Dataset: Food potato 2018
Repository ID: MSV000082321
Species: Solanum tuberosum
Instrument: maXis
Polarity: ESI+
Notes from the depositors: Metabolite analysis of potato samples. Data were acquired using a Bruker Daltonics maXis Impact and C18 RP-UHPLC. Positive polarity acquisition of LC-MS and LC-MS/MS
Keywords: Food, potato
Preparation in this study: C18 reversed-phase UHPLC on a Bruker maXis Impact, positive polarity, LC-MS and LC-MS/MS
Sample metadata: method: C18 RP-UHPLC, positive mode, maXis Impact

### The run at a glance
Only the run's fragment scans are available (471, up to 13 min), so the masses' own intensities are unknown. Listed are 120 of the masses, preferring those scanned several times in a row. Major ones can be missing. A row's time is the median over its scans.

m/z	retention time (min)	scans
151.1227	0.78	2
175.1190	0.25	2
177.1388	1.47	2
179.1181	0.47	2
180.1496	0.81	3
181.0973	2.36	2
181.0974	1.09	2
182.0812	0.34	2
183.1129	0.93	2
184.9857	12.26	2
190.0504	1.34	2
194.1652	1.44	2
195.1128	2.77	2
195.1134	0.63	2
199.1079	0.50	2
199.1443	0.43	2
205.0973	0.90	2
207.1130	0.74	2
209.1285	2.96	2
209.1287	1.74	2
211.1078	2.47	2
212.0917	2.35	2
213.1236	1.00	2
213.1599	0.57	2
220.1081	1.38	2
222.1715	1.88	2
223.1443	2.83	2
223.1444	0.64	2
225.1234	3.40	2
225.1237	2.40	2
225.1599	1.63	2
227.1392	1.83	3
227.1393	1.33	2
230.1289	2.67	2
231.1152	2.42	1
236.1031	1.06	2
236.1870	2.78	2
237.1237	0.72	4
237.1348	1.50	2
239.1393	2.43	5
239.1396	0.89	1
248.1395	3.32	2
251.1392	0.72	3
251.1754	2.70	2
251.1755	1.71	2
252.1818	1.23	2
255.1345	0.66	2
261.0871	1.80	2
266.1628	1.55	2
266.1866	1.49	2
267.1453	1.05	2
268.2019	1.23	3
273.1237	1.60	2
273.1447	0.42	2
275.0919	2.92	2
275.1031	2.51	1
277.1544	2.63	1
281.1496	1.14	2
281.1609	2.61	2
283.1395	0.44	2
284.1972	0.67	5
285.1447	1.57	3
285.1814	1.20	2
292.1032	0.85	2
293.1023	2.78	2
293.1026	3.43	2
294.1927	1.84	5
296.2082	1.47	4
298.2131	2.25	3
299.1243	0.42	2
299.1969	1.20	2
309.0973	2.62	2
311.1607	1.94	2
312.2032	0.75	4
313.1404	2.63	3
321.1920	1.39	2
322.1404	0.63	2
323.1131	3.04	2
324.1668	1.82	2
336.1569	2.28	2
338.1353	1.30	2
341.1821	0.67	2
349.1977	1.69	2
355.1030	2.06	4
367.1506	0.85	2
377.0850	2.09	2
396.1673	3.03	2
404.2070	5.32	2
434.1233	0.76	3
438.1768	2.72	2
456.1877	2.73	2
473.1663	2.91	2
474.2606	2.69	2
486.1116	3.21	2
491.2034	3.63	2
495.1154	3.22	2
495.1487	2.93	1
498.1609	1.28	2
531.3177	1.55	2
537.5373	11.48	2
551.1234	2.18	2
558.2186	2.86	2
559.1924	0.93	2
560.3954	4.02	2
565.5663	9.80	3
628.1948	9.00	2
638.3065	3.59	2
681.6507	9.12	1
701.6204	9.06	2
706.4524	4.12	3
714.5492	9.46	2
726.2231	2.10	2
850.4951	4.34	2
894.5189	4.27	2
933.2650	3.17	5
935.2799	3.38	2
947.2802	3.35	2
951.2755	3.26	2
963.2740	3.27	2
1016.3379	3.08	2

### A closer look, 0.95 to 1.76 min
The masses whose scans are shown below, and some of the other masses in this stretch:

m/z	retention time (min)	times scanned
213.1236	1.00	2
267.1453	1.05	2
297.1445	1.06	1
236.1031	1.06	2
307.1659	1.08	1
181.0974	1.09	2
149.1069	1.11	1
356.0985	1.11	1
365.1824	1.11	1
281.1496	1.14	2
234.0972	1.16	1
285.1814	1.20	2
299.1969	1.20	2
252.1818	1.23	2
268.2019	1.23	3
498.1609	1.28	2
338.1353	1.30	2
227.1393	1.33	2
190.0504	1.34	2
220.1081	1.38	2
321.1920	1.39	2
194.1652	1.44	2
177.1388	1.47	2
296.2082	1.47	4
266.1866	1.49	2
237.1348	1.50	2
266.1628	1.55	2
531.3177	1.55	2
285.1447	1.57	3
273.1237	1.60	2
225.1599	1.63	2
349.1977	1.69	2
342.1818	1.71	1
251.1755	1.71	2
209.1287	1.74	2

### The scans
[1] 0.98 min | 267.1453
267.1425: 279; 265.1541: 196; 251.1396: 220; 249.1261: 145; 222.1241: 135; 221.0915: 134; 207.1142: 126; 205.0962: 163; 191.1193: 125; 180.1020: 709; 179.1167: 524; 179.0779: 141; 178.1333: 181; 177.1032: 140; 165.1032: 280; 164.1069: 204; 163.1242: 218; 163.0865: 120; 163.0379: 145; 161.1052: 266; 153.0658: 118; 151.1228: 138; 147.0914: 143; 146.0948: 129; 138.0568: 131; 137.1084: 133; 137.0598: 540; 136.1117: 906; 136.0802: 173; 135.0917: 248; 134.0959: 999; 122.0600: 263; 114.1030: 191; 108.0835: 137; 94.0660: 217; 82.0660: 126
C12H19N4O3+; most likely C12H18N4O3 as [M+H]+. No structure assigned. This scan alone may not settle the call. Confidence 0.72.
Annotated peaks:
- 82.0660: C5H8N+
- 94.0660: C6H8N+
- 114.1030: C5H12N3+
- 122.0600: C7H8NO+
- 134.0959: C9H12N+
- 135.0917: C8H11N2+
- 136.1117: C9H14N+
- 137.0598: C8H9O2+
- 147.0914: C9H11N2+
- 151.1228: C9H15N2+
- 153.0658: C7H9N2O2+
- 163.0379: C7H5N3O2+•
- 163.0865: C9H11N2O+
- 164.1069: C10H14NO+
- 165.1032: C9H13N2O+
- 177.1032: C10H13N2O+
- 178.1333: C10H16N3+
- 180.1020: C10H14NO2+
- 205.0962: C11H13N2O2+
- 221.0915: C11H13N2O3+
- 222.1241: C11H16N3O2+
- 267.1425: precursor

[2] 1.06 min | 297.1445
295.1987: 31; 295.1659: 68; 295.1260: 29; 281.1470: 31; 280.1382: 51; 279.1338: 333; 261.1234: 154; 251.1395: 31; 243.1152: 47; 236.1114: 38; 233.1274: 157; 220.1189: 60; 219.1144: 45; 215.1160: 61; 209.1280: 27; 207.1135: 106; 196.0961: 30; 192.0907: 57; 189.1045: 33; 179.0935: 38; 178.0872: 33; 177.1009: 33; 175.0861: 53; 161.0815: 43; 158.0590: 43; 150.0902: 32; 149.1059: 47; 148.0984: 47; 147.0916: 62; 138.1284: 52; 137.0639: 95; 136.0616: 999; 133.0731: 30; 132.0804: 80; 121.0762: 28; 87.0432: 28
Precursor loses H2O to 279.1338, 2 H2O to 261.1234, CH2O2 + H2O to 233.1274. Small ions: 147.0916 C9H11N2+, 138.1284 C9H16N+, 136.0616 C5H6N5+, 132.0804 C9H10N+. Possible markers: 136.0616 (protonated adenine).

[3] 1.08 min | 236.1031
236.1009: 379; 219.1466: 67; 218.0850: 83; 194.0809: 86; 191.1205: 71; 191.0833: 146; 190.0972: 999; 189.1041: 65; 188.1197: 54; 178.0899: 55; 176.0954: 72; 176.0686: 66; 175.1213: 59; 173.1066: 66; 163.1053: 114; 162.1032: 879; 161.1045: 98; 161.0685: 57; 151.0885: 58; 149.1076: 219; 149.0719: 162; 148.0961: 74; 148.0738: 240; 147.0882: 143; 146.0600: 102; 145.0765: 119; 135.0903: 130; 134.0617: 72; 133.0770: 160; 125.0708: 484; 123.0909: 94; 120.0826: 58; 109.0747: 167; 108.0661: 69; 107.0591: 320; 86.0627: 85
C11H14N3O3+; most likely C11H13N3O3 as [M+H]+. No structure assigned. This scan alone may not settle the call. Confidence 0.82.
Annotated peaks:
- 108.0661: C3H10NO3+
- 123.0909: C7H11N2+
- 125.0708: C6H9N2O+
- 133.0770: C8H9N2+
- 145.0765: C9H9N2+
- 146.0600: C9H8NO+
- 149.0719: C8H9N2O+
- 149.1076: C9H13N2+
- 162.1032: C9H12N3+
- 190.0972: C10H12N3O+
- 194.0809: C10H12NO3+
- 236.1009: precursor

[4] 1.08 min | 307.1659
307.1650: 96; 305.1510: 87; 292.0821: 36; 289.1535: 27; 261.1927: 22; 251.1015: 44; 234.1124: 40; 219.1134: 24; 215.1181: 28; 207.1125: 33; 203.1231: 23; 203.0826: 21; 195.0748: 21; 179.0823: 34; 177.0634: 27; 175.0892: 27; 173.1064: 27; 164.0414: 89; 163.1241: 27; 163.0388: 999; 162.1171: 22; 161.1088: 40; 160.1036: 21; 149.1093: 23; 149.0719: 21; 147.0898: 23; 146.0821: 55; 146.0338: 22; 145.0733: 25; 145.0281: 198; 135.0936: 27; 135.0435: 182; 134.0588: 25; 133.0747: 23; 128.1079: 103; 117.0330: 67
C16H23N2O4+; most likely C16H22N2O4 as [M+H]+. No structure assigned. Confidence 0.96. Likely class: Cinnamic acids and derivatives.
Possible structures for C16H22N2O4 [M+H]+ (probability):
- CCC(=O)NCCCCNC(=O)C=Cc1ccc(O)c(O)c1 (in silico) 16%
- CC(=O)NCCCCCNC(=O)C=Cc1ccc(O)c(O)c1 (in silico) 5%
- something else 79%
Annotated peaks:
- 117.0330: C8H5O+
- 128.1079: C7H14NO+
- 135.0435: C8H7O2+
- 145.0281: C9H5O2+
- 146.0821: C6H12NO3+
- 163.0388: C9H7O3+
- 251.1015: C12H15N2O4+
- 307.1650: precursor

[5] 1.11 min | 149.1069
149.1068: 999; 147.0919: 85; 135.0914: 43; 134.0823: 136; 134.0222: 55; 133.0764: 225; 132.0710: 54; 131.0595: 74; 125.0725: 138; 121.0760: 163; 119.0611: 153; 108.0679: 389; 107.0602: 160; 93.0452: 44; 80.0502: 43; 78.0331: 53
C9H13N2+; most likely C9H12N2 as [M+H]+. No structure assigned. Confidence 0.83.
Annotated peaks:
- 78.0331: C5H4N+
- 80.0502: C5H6N+
- 93.0452: C5H5N2+
- 107.0602: C6H7N2+
- 108.0679: C6H8N2+•
- 119.0611: C7H7N2+
- 121.0760: C7H9N2+
- 133.0764: C8H9N2+
- 135.0914: C8H11N2+
- 149.1068: precursor

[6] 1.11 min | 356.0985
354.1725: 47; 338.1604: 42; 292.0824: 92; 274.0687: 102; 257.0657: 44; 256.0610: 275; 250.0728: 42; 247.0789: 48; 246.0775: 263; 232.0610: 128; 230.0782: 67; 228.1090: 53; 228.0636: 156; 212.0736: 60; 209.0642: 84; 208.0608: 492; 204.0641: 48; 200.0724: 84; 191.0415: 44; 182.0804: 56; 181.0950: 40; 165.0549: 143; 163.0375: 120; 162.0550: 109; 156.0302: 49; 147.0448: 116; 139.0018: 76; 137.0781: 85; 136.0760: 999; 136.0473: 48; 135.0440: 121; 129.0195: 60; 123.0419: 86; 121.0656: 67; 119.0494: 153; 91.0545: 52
Likely metal adduct ion. Confidence 0.50.

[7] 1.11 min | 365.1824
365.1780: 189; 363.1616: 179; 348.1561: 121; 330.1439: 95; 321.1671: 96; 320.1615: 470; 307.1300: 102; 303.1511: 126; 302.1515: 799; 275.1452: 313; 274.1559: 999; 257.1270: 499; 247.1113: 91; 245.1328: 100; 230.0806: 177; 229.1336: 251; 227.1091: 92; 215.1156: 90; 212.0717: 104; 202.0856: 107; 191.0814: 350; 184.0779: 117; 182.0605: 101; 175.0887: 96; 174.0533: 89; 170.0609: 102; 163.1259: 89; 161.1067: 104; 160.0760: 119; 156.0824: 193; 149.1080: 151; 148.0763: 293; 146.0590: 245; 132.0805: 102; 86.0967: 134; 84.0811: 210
Tentative composition C17H25N4O5+. This scan alone may not settle the call. Confidence 0.71.
Annotated peaks:
- 84.0811: C5H10N+
- 86.0967: C5H12N+
- 132.0805: C9H10N+
- 146.0590: C7H6N4+•
- 148.0763: C9H10NO+
- 149.1080: C9H13N2+
- 160.0760: C10H10NO+
- 161.1067: C10H13N2+
- 170.0609: C11H8NO+
- 182.0605: C12H8NO+
- 191.0814: C10H11N2O2+
- 202.0856: C12H12NO2+
- 229.1336: C14H17N2O+
- 230.0806: C13H12NO3+
- 274.1559: C15H20N3O2+
- 307.1300: C15H19N2O5+
- 320.1615: C16H22N3O4+
- 330.1439: C17H20N3O4+
- 348.1561: C17H22N3O5+
- 365.1780: precursor

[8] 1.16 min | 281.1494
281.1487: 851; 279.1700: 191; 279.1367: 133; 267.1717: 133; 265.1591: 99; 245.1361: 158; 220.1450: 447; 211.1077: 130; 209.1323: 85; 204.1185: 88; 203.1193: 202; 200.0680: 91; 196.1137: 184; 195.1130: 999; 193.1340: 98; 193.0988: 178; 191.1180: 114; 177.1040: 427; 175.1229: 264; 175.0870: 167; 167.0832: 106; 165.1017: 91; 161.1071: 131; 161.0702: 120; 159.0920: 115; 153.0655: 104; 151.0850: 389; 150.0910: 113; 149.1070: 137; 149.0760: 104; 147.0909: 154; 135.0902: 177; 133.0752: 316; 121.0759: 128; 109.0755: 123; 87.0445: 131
Precursor loses C5H8O4 to 149.1070, C6H10O4 to 135.0902. Small ions: 161.1071 C10H13N2+, 159.0920 C10H11N2+, 149.1070 C9H13N2+, 121.0759 C7H9N2+, 109.0755 C6H9N2+, 87.0445 C4H7O2+.

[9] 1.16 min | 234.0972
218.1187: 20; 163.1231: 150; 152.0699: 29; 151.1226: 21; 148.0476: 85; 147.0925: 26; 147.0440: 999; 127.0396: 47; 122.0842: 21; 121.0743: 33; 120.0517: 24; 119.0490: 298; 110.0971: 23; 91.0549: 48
The ion is C9H16NO6+.

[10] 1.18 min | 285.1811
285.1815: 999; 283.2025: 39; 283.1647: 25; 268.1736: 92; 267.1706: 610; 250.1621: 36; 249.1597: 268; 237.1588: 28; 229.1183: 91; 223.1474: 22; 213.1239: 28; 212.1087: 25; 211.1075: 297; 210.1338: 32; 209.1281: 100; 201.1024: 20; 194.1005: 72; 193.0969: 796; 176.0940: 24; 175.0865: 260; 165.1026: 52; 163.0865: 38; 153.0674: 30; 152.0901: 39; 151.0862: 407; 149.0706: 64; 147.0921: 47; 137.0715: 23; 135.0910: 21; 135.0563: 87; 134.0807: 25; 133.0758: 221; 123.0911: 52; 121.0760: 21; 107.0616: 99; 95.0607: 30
Tentative composition C14H25N2O4+. Confidence 0.70.
Annotated peaks:
- 123.0911: C7H11N2+
- 133.0758: C8H9N2+
- 147.0921: C9H11N2+
- 149.0706: C8H9N2O+
- 151.0862: C8H11N2O+
- 165.1026: C9H13N2O+
- 209.1281: C11H17N2O2+
- 211.1075: C10H15N2O3+
- 229.1183: C10H17N2O4+
- 249.1597: C14H21N2O2+
- 267.1706: C14H23N2O3+
- 285.1815: precursor

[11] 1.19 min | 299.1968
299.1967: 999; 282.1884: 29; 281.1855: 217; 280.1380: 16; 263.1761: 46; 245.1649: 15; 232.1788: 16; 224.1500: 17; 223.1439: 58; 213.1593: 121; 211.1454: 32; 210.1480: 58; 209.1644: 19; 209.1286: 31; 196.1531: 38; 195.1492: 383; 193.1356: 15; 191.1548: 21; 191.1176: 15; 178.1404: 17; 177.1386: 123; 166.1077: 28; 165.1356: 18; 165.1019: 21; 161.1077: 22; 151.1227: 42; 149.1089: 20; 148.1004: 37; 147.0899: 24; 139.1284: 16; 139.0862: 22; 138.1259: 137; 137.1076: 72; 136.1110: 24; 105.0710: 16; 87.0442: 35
Tentative composition C15H27N2O4+. Confidence 0.78.
Annotated peaks:
- 87.0442: C4H7O2+
- 137.1076: C8H13N2+
- 139.0862: C7H11N2O+
- 151.1227: C9H15N2+
- 161.1077: C10H13N2+
- 165.1019: C9H13N2O+
- 166.1077: C6H16NO4+
- 177.1386: C11H17N2+
- 191.1548: C12H19N2+
- 195.1492: C11H19N2O+
- 209.1286: C11H17N2O2+
- 209.1644: C12H21N2O+
- 210.1480: C12H20NO2+
- 213.1593: C11H21N2O2+
- 223.1439: C12H19N2O2+
- 263.1761: C15H23N2O2+
- 281.1855: C15H25N2O3+
- 299.1967: precursor

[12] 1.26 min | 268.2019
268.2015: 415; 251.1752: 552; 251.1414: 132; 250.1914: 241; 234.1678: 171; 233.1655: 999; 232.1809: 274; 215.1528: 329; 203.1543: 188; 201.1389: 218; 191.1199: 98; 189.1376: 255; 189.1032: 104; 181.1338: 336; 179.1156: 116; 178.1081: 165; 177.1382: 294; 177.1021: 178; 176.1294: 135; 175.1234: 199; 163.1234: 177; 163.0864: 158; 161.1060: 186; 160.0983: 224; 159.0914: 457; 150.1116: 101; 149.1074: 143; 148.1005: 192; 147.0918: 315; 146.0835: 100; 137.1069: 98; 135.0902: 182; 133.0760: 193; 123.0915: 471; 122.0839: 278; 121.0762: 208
C14H26N3O2+; most likely C14H25N3O2 as [M+H]+. No structure assigned. Confidence 0.85.
Annotated peaks:
- 121.0762: C7H9N2+
- 122.0839: C7H10N2+•
- 123.0915: C7H11N2+
- 133.0760: C8H9N2+
- 137.1069: C8H13N2+
- 147.0918: C9H11N2+
- 149.1074: C9H13N2+
- 163.1234: C10H15N2+
- 175.1234: C11H15N2+
- 177.1382: C11H17N2+
- 181.1338: C10H17N2O+
- 201.1389: C13H17N2+
- 203.1543: C13H19N2+
- 232.1809: C14H22N3+
- 233.1655: C14H21N2O+
- 250.1914: C14H24N3O+
- 251.1752: C14H23N2O2+
- 268.2015: precursor

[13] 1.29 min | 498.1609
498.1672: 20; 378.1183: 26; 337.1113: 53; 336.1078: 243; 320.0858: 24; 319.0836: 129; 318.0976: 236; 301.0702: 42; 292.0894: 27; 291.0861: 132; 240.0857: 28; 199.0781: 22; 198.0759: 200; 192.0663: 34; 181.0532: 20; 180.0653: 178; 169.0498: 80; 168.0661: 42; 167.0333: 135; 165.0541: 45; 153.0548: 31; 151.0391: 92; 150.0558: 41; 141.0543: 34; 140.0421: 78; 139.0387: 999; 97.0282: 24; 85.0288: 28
C22H28NO12+; most likely C22H27NO12 as [M+H]+. No structure assigned. Confidence 0.92. Likely class: Flavonoids.
Annotated peaks:
- 139.0387: C7H7O3+
- 150.0558: C8H8NO2+
- 151.0391: C8H7O3+
- 165.0541: C9H9O3+
- 167.0333: C8H7O4+
- 168.0661: C8H10NO3+
- 169.0498: C8H9O4+
- 180.0653: C9H10NO3+
- 198.0759: C9H12NO4+
- 291.0861: C15H15O6+
- 301.0702: C16H13O6+
- 318.0976: C16H16NO6+
- 319.0836: C19H13NO4+•
- 336.1078: C16H18NO7+

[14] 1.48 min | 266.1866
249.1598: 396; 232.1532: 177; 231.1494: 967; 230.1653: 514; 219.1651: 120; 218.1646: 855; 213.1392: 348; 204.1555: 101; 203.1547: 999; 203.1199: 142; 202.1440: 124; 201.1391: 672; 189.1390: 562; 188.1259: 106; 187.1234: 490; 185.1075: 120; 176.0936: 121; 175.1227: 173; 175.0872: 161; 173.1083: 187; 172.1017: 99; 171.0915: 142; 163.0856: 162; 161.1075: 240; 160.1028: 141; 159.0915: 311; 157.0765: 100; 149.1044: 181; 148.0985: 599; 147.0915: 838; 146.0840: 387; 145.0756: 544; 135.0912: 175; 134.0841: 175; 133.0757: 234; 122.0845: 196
Tentative composition C14H24N3O2+. Confidence 0.56.
Annotated peaks:
- 122.0845: C7H10N2+•
- 133.0757: C8H9N2+
- 134.0841: C8H10N2+•
- 135.0912: C8H11N2+
- 145.0756: C9H9N2+
- 146.0840: C9H10N2+•
- 147.0915: C9H11N2+
- 148.0985: C9H12N2+•
- 161.1075: C10H13N2+
- 163.0856: C9H11N2O+
- 171.0915: C11H11N2+
- 173.1083: C11H13N2+
- 175.1227: C11H15N2+
- 176.0936: C10H12N2O+•
- 185.1075: C12H13N2+
- 187.1234: C12H15N2+
- 189.1390: C12H17N2+
- 201.1391: C13H17N2+
- 203.1547: C13H19N2+
- 213.1392: C14H17N2+
- 218.1646: C13H20N3+
- 230.1653: C14H20N3+
- 231.1494: C14H19N2O+
- 249.1598: C14H21N2O2+

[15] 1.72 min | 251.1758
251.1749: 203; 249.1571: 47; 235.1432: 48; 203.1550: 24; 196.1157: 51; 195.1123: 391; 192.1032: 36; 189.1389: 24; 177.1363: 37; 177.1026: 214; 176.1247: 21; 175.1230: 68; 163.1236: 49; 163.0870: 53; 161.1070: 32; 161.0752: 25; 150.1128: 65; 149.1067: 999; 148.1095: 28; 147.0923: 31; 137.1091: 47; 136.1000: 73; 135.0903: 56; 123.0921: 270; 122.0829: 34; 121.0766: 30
C14H23N2O2+; most likely C14H22N2O2 as [M+H]+. No structure assigned. Confidence 0.86.
Possible structures for C14H22N2O2 [M+H]+ (probability):
- 4-[6-(dimethylamino)-3-pyridinyl]-2,2-dimethyloxan-4-ol, CN(C)c1ccc(C2(O)CCOC(C)(C)C2)cn1 13%
- something else 87%
Annotated peaks:
- 123.0921: C7H11N2+
- 149.1067: C9H13N2+
- 163.0870: C9H11N2O+
- 163.1236: C10H15N2+
- 175.1230: C11H15N2+
- 177.1026: C10H13N2O+
- 195.1123: C10H15N2O2+
- 235.1432: C13H19N2O2+
- 251.1749: precursor

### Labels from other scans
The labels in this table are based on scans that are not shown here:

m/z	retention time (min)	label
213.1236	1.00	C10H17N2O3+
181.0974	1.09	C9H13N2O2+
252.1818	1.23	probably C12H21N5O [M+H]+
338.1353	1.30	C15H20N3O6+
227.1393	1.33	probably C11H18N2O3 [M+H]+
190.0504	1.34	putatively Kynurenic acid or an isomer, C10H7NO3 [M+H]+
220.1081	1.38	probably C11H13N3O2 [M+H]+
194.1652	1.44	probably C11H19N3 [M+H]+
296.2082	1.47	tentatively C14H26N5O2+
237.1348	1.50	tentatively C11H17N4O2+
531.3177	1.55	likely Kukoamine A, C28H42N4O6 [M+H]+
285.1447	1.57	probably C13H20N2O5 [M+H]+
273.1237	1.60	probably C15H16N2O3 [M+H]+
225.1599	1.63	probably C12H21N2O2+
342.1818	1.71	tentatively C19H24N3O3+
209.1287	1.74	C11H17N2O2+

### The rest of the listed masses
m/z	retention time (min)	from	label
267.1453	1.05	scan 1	probably C12H18N4O3 [M+H]+
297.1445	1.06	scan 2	not assigned
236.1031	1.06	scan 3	probably C11H13N3O3 [M+H]+
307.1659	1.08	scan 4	probably C16H22N2O4 [M+H]+
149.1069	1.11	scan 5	probably C9H12N2 [M+H]+
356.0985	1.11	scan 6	probably a metal adduct ion
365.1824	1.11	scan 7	tentatively C17H25N4O5+
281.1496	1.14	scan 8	not assigned
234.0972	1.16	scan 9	probably C9H16NO6+
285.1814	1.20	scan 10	tentatively C14H25N2O4+
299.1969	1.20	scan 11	tentatively C15H27N2O4+
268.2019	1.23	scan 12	probably C14H25N3O2 [M+H]+
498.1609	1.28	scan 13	probably C22H27NO12 [M+H]+
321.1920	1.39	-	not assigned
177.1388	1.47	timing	probably [M+H-NH3]+ of the molecule that gives 194.1652 (C11H19N3)
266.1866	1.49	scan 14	tentatively C14H24N3O2+
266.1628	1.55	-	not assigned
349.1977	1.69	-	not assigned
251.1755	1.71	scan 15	probably C14H22N2O2 [M+H]+

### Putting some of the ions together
- At 1.44 min, 2 masses probably come from one molecule, C11H19N3: 194.1652 [M+H]+ and 177.1388 [M+H-NH3]+.